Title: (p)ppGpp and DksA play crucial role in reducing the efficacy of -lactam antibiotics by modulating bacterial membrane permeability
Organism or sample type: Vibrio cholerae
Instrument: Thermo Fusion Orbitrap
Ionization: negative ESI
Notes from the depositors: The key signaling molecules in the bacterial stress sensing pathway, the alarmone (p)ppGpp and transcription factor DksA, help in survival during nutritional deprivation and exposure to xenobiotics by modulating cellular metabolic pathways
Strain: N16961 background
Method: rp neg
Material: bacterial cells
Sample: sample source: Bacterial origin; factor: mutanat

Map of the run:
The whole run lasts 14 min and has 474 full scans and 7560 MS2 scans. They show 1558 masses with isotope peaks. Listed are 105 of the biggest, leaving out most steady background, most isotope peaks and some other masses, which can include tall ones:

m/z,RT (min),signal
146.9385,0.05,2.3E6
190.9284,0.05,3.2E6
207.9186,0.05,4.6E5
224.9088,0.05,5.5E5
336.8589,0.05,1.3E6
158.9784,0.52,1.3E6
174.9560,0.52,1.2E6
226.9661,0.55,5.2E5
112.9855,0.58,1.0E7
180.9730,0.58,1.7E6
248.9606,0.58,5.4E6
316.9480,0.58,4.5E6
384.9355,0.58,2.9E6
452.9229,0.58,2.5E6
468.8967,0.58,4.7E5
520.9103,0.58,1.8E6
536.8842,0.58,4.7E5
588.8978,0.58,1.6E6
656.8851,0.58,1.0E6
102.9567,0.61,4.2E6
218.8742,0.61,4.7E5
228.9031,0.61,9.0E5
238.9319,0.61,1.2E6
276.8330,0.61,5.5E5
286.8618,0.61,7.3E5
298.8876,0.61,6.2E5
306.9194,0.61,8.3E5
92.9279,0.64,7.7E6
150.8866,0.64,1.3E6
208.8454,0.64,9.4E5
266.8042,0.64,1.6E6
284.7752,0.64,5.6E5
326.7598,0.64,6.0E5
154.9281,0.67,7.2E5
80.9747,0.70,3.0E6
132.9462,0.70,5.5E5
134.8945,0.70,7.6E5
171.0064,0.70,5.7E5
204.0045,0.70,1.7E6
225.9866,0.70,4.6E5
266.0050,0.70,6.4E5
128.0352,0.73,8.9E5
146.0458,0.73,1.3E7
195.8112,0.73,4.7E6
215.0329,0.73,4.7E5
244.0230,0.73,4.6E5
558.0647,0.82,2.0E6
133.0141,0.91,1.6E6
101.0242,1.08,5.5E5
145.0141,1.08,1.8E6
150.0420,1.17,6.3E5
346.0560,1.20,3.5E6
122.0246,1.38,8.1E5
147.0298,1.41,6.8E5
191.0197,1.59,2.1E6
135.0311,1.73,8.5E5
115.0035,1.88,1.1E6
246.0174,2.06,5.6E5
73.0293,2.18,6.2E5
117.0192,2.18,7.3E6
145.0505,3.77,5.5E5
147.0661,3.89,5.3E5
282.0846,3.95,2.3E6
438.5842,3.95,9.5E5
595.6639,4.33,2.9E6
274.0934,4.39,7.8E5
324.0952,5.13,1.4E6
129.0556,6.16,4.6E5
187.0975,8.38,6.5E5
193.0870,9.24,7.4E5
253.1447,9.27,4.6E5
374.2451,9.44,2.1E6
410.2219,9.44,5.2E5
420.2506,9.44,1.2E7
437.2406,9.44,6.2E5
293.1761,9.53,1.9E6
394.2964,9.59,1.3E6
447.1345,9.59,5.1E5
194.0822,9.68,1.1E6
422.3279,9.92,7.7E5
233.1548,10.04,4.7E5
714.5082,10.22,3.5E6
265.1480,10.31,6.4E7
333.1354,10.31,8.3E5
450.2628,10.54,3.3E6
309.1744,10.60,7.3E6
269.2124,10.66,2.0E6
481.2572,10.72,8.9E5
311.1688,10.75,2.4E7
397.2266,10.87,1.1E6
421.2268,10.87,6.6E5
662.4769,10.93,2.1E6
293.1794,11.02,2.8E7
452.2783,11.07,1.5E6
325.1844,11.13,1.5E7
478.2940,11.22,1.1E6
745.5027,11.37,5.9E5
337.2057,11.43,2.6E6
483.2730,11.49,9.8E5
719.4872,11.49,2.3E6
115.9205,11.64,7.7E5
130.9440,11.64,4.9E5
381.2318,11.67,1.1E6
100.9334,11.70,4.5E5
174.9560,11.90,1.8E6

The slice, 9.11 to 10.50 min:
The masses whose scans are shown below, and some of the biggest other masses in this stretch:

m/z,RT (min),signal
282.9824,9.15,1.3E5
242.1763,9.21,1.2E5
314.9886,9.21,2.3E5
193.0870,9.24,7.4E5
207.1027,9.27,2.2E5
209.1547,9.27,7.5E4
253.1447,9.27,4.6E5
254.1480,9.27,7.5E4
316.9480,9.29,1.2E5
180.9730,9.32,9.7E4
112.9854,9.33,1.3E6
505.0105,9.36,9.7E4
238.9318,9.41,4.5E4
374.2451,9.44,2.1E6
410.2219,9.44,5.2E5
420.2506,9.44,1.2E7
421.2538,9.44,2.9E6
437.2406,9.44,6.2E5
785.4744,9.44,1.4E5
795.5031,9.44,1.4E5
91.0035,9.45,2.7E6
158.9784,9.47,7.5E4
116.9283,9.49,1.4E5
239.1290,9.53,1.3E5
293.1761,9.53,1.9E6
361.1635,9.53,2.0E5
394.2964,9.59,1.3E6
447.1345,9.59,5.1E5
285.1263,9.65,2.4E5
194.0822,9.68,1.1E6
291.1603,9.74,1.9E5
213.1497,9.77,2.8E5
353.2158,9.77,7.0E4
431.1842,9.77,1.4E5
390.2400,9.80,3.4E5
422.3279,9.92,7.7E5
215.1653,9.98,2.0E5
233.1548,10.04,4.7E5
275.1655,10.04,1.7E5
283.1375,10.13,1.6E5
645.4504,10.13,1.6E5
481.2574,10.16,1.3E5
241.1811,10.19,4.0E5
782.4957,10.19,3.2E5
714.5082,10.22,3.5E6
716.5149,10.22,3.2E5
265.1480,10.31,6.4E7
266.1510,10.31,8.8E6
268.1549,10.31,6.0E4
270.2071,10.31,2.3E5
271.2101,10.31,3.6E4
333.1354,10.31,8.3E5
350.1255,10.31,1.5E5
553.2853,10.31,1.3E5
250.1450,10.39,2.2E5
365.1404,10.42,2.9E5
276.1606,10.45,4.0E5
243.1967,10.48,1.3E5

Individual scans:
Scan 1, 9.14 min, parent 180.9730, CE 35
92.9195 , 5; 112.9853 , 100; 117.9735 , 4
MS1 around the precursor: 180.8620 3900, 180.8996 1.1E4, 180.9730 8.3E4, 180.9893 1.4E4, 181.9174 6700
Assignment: Reads as inorganic or metal-containing ion. This scan alone may not settle the call. (p = 0.78)

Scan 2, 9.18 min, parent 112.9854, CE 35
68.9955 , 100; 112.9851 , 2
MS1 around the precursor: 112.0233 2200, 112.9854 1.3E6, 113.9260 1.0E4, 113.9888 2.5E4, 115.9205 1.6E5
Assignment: [M-H]- of C2HF3O2, probably Trifluoroacetic acid, O=C(O)C(F)(F)F. (p = 0.81). Likely class: Carboxylic acids and derivatives.
Fragment ions: 112.9851 precursor; 68.9955 CF3- loss of CO2
Chance of each structure for C2HF3O2 [M-H]-: Trifluoroacetic acid, O=C(O)C(F)(F)F: 0.81; none of these: 0.19

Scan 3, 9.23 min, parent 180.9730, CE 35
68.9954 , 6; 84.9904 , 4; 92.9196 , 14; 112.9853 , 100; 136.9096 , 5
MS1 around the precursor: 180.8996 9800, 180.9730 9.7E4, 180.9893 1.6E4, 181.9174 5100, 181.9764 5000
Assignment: [M-H+HCOONa]- of C2HF3O2; best candidate, uncertain: Trifluoroacetic acid, O=C(O)C(F)(F)F. This ion alone may not settle the call. (p = 0.70).
Fragment ions: 112.9853 C2F3O2- loss of CHNaO2; 84.9904 CF3O- loss of C2HNaO3; 68.9954 CF3- loss of C2HNaO4

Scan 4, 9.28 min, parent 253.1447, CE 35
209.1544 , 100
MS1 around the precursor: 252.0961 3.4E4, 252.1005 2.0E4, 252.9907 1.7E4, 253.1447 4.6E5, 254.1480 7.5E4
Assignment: Likely formula C14H22O4 ([M-H]-, ion C14H21O4-). This scan alone may not settle the call. (p = 0.84).
Fragment ions: 209.1544 C13H21O2- loss of CO2
Chance of each structure for C14H22O4 [M-H]-: C=C1C(=O)OC(CCCCCCCC)C1C(=O)O: 0.27; 4-methyl-2-octyl-5-oxo-2H-furan-3-carboxylic acid, CCCCCCCCC1OC(=O)C(C)=C1C(=O)O: 0.03; none of these: 0.70

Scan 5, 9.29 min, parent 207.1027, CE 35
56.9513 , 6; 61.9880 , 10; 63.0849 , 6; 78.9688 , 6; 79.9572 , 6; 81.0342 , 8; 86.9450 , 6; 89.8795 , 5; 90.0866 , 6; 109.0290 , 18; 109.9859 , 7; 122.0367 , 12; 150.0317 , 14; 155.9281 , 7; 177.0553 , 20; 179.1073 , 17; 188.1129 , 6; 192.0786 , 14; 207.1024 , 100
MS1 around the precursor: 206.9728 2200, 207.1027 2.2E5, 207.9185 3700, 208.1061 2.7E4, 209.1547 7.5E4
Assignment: Composition C12H15O3-; not identified further. This scan alone may not settle the call. (p = 0.97).
Fragment ions: 207.1024 precursor; 192.0786 C11H12O3-•; 179.1073 C11H15O2- loss of CO; 177.0553 C10H9O3- loss of C2H6; 150.0317 C8H6O3-•; 122.0367 C7H6O2-•; 109.0290 C6H5O2- loss of C6H10O; 81.0342 C5H5O- loss of C7H10O2

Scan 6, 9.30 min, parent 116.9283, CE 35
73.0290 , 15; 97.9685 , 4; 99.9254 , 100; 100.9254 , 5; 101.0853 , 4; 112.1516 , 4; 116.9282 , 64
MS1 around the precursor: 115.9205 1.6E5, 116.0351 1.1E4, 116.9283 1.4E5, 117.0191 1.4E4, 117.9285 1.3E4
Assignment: Reads as inorganic or metal-containing ion. This scan alone may not settle the call. (p = 0.78)

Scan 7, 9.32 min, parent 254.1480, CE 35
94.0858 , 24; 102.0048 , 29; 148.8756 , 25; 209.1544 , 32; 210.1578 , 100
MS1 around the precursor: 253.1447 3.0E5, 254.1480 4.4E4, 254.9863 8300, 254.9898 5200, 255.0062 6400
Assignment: Composition C14H21O4-; not identified further. What was isolated is the M+1 isotope of that ion.

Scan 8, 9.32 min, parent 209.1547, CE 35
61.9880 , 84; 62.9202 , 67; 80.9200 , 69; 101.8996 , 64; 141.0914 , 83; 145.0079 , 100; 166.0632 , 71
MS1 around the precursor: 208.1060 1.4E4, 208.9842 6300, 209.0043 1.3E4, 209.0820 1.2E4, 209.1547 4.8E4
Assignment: Appears at about the same time as scan 4, whose fragments include this mass, so it may be a piece formed before the scan. From this scan alone: Tentative composition C13H21O2-.

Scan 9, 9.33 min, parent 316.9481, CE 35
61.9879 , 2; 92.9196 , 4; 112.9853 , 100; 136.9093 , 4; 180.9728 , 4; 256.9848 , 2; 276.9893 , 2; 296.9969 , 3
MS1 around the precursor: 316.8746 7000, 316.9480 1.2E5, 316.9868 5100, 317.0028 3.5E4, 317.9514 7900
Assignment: Reads as inorganic or metal-containing ion. (p = 0.80)

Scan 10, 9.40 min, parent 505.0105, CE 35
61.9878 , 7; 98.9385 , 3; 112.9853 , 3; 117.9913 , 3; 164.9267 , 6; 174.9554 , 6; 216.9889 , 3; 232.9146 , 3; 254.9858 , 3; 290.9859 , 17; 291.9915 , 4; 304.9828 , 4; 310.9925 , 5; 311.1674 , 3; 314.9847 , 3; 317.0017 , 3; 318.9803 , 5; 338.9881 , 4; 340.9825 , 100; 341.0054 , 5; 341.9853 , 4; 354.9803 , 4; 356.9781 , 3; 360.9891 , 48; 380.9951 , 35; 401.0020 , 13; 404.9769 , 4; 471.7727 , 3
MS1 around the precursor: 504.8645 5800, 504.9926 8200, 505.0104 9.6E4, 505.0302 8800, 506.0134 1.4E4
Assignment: Reads as inorganic or metal-containing ion. (p = 0.80)

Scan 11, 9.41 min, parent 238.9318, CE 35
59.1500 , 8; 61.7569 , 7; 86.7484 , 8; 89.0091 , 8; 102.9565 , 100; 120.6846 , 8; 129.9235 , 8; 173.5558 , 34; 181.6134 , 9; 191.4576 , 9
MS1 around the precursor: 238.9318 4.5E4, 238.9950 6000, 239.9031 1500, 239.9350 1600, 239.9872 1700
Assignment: Reads as inorganic or metal-containing ion. This scan alone may not settle the call. (p = 0.78)

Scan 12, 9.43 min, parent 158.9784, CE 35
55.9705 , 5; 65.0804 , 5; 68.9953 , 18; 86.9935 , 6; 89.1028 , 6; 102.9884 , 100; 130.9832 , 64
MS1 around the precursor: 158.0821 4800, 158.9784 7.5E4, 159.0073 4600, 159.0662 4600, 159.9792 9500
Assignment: Reads as magnesium adduct ion (MgC3H3O6-). This scan alone may not settle the call. (p = 0.84)

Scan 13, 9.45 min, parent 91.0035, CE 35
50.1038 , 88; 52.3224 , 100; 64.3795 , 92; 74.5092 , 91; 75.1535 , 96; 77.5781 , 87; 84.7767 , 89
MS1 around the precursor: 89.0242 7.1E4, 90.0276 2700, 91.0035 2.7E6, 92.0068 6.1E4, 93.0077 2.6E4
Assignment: Reads as inorganic or metal-containing ion. This scan alone may not settle the call. (p = 0.78)

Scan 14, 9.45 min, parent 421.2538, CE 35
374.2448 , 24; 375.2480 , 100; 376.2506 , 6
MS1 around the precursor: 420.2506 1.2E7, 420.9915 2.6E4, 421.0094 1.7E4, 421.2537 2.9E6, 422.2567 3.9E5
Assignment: Composition C22H34N3O5-; not identified further. What was isolated is the M+1 isotope of that ion.

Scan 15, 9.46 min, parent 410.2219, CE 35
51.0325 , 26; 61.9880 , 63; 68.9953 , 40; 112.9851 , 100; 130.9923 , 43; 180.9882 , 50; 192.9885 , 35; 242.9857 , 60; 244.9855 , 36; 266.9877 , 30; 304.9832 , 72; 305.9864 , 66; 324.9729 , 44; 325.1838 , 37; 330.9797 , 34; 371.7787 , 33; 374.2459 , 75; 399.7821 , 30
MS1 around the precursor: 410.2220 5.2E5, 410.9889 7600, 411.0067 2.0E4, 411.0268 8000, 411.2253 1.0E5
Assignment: Tentative composition C21H33ClN3O3-. This ion alone may not settle the call. Much of the strong signal is not assigned to this ion.

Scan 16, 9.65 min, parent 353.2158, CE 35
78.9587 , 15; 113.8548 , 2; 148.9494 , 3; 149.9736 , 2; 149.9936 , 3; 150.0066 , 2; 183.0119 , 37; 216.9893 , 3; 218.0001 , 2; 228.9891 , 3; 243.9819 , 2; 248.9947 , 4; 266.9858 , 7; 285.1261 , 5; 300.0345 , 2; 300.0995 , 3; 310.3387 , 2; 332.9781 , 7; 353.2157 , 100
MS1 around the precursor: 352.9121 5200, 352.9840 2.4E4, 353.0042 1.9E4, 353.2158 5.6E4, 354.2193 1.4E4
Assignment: Likely formula C20H34O3S ([M-H]-, ion C20H33O3S-). (p = 0.90) Likely class: Benzene and substituted derivatives. This scan alone may not settle the call. The spectrum may be mixed.
Fragment ions: 353.2157 precursor; 183.0119 C8H7O3S- loss of C12H26
Chance of each structure for C20H34O3S [M-H]-: 4-tetradecan-2-ylbenzenesulfonic acid, CCCCCCCCCCCCC(C)c1ccc(S(=O)(=O)O)cc1: 0.15; 4-tetradecan-3-ylbenzenesulfonic acid, CCCCCCCCCCCC(CC)c1ccc(S(=O)(=O)O)cc1: 0.06; 4-tetradecan-6-ylbenzenesulfonic acid, CCCCCCCCC(CCCCC)c1ccc(S(=O)(=O)O)cc1: 0.06; 4-tetradecan-4-ylbenzenesulfonic acid, CCCCCCCCCCC(CCC)c1ccc(S(=O)(=O)O)cc1: 0.03; 4-tetradecylbenzenesulfonic acid, CCCCCCCCCCCCCCc1ccc(S(=O)(=O)O)cc1: 0.03; none of these: 0.67

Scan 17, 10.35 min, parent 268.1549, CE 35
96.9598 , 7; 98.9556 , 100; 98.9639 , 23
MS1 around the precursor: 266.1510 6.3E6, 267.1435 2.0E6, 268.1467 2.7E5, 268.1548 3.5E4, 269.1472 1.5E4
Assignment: Reads as inorganic or metal-containing ion. (p = 0.80) The spectrum may be mixed.

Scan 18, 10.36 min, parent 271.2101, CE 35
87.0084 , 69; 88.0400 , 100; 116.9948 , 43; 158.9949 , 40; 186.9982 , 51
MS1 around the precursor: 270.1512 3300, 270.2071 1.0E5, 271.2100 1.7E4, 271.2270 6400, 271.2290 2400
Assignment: Tentative composition C15H28NO3-. What was isolated is the M+1 isotope of that ion. (p = 0.59)

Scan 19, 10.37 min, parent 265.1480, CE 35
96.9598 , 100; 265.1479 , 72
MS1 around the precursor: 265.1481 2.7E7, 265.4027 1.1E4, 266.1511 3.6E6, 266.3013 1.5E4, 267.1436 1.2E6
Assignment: Likely Dodecyl sulfate, CCCCCCCCCCCCOS(=O)(=O)O or a close isomer (C12H26O4S, [M-H]-). (p = 0.79). Likely class: Organic sulfuric acids and derivatives.
Fragment ions: 265.1479 precursor; 96.9598 HO4S- loss of C12H24

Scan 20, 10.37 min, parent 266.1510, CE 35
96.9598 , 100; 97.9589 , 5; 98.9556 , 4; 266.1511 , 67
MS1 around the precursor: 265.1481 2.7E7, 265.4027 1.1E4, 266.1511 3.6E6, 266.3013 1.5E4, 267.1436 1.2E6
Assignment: Likely Dodecyl sulfate, CCCCCCCCCCCCOS(=O)(=O)O or a close isomer (C12H26O4S, [M-H]-). (p = 0.74) Likely class: Organic sulfuric acids and derivatives. What was isolated is the M+1 isotope of that ion.

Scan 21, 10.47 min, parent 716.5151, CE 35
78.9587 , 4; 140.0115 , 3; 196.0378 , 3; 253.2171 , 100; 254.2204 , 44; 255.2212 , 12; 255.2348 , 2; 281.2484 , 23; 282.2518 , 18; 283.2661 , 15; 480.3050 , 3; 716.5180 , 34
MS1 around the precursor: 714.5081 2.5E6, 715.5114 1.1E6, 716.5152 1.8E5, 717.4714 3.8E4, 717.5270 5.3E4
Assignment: Probably PE 34:2, C39H74NO8P, as [M-H]-. What was isolated is the M+2 isotope of that ion. (p = 0.78)

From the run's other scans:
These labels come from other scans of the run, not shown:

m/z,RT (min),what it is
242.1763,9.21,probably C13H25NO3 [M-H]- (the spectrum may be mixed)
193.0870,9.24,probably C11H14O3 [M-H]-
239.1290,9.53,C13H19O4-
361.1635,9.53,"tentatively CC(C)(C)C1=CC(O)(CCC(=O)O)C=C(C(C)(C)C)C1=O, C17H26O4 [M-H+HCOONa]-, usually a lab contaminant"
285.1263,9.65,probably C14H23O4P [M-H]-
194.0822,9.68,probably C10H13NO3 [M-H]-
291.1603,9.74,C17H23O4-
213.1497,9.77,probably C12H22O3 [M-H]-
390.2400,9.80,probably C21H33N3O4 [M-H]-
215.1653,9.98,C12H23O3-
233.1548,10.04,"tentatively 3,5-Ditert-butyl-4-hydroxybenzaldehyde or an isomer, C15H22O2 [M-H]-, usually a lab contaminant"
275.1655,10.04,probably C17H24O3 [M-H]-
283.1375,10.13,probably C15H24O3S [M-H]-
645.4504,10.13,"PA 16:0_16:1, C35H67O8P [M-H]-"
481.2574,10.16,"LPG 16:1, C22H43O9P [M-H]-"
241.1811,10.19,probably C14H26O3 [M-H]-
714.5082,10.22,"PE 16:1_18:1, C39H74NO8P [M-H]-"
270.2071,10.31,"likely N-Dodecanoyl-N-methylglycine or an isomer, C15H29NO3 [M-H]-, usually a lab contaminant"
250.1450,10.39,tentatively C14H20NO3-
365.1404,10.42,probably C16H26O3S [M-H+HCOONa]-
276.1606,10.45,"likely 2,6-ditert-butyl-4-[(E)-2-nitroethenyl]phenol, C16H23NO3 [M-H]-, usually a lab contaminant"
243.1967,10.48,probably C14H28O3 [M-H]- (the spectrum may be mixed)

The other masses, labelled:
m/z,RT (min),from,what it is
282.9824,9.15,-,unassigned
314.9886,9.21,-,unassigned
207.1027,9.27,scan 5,probably C12H15O3-
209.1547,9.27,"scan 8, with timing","C13H21O2-, probably an in-source fragment of the molecule that gives 253.1447 (C14H22O4)"
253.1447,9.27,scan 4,probably C14H22O4 [M-H]-
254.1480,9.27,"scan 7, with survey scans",probably an isotope peak of 253.1447
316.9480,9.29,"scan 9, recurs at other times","probably an inorganic or metal-containing ion (perhaps background, or a peak's tail)"
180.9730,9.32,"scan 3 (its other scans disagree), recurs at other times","tentatively Trifluoroacetic acid, C2HF3O2 [M-H+HCOONa]-, usually a lab contaminant (perhaps background, or a peak's tail)"
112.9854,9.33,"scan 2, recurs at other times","likely Trifluoroacetic acid, C2HF3O2 [M-H]-, usually a lab contaminant (perhaps background, or a peak's tail)"
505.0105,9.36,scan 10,probably an inorganic or metal-containing ion
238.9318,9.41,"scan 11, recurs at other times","probably an inorganic or metal-containing ion (perhaps background, or a peak's tail)"
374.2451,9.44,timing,probably [M-H]- of the molecule that gives 410.2219 (tentatively C21H33N3O3)
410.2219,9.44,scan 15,"tentatively C21H33ClN3O3- (the spectrum may be mixed), which with 374.2451, 420.2506 and 437.2406 fits [M+Cl]- of C21H33N3O3"
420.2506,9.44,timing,probably [M+HCOO]- of the molecule that gives 410.2219 (tentatively C21H33N3O3)
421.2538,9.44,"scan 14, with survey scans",probably an isotope peak of 420.2506
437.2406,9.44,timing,probably [M+NO3]- of the molecule that gives 410.2219 (tentatively C21H33N3O3)
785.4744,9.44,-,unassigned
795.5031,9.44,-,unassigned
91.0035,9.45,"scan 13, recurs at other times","probably an inorganic or metal-containing ion (perhaps background, or a peak's tail)"
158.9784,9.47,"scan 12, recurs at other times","probably a magnesium adduct ion (perhaps background, or a peak's tail)"
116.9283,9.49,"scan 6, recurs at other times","probably an inorganic or metal-containing ion (perhaps background, or a peak's tail)"
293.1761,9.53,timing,"probably [M-H]- of the molecule that gives 361.1635 (tentatively CC(C)(C)C1=CC(O)(CCC(=O)O)C=C(C(C)(C)C)C1=O), usually a lab contaminant"
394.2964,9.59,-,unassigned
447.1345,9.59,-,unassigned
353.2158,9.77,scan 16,probably C20H34O3S [M-H]- (the spectrum may be mixed)
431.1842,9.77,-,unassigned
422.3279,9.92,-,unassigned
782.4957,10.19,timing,probably [M-H+HCOONa]- of the molecule that gives 714.5082 (PE 16:1_18:1)
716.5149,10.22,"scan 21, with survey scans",probably an isotope peak of 714.5082
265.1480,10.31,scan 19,"likely Dodecyl sulfate or an isomer, C12H26O4S [M-H]-, usually a lab contaminant"
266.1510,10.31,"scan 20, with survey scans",probably an isotope peak of 265.1480
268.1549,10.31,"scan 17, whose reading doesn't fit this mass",unassigned
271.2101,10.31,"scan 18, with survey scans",probably an isotope peak of 270.2071
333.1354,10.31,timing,"probably [M-H+HCOONa]- of the molecule that gives 265.1480 (likely Dodecyl sulfate or an isomer), usually a lab contaminant"
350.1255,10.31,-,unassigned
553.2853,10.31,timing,"probably [2M+Na-2H]- of the molecule that gives 265.1480 (likely Dodecyl sulfate or an isomer), usually a lab contaminant"

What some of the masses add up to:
- At 9.27 min, 2 masses probably come from one molecule, C14H22O4: 253.1447 [M-H]- and 209.1547 fragment.
- At 9.44 min, 4 masses probably come from one molecule, C21H33N3O3: 410.2219 [M+Cl]-, 374.2451 [M-H]-, 420.2506 [M+HCOO]- and 437.2406 [M+NO3]-.
- At 9.53 min, 2 masses probably come from one molecule, tentatively CC(C)(C)C1=CC(O)(CCC(=O)O)C=C(C(C)(C)C)C1=O (C17H26O4), usually a lab contaminant: 361.1635 [M-H+HCOONa]- and 293.1761 [M-H]-.
- At 10.22 min, 2 masses probably come from one molecule, PE 16:1_18:1 (C39H74NO8P): 714.5082 [M-H]- and 782.4957 [M-H+HCOONa]-.
- At 10.31 min, 3 masses probably come from one molecule, likely Dodecyl sulfate or an isomer (C12H26O4S), usually a lab contaminant: 265.1480 [M-H]-, 333.1354 [M-H+HCOONa]- and 553.2853 [2M+Na-2H]-.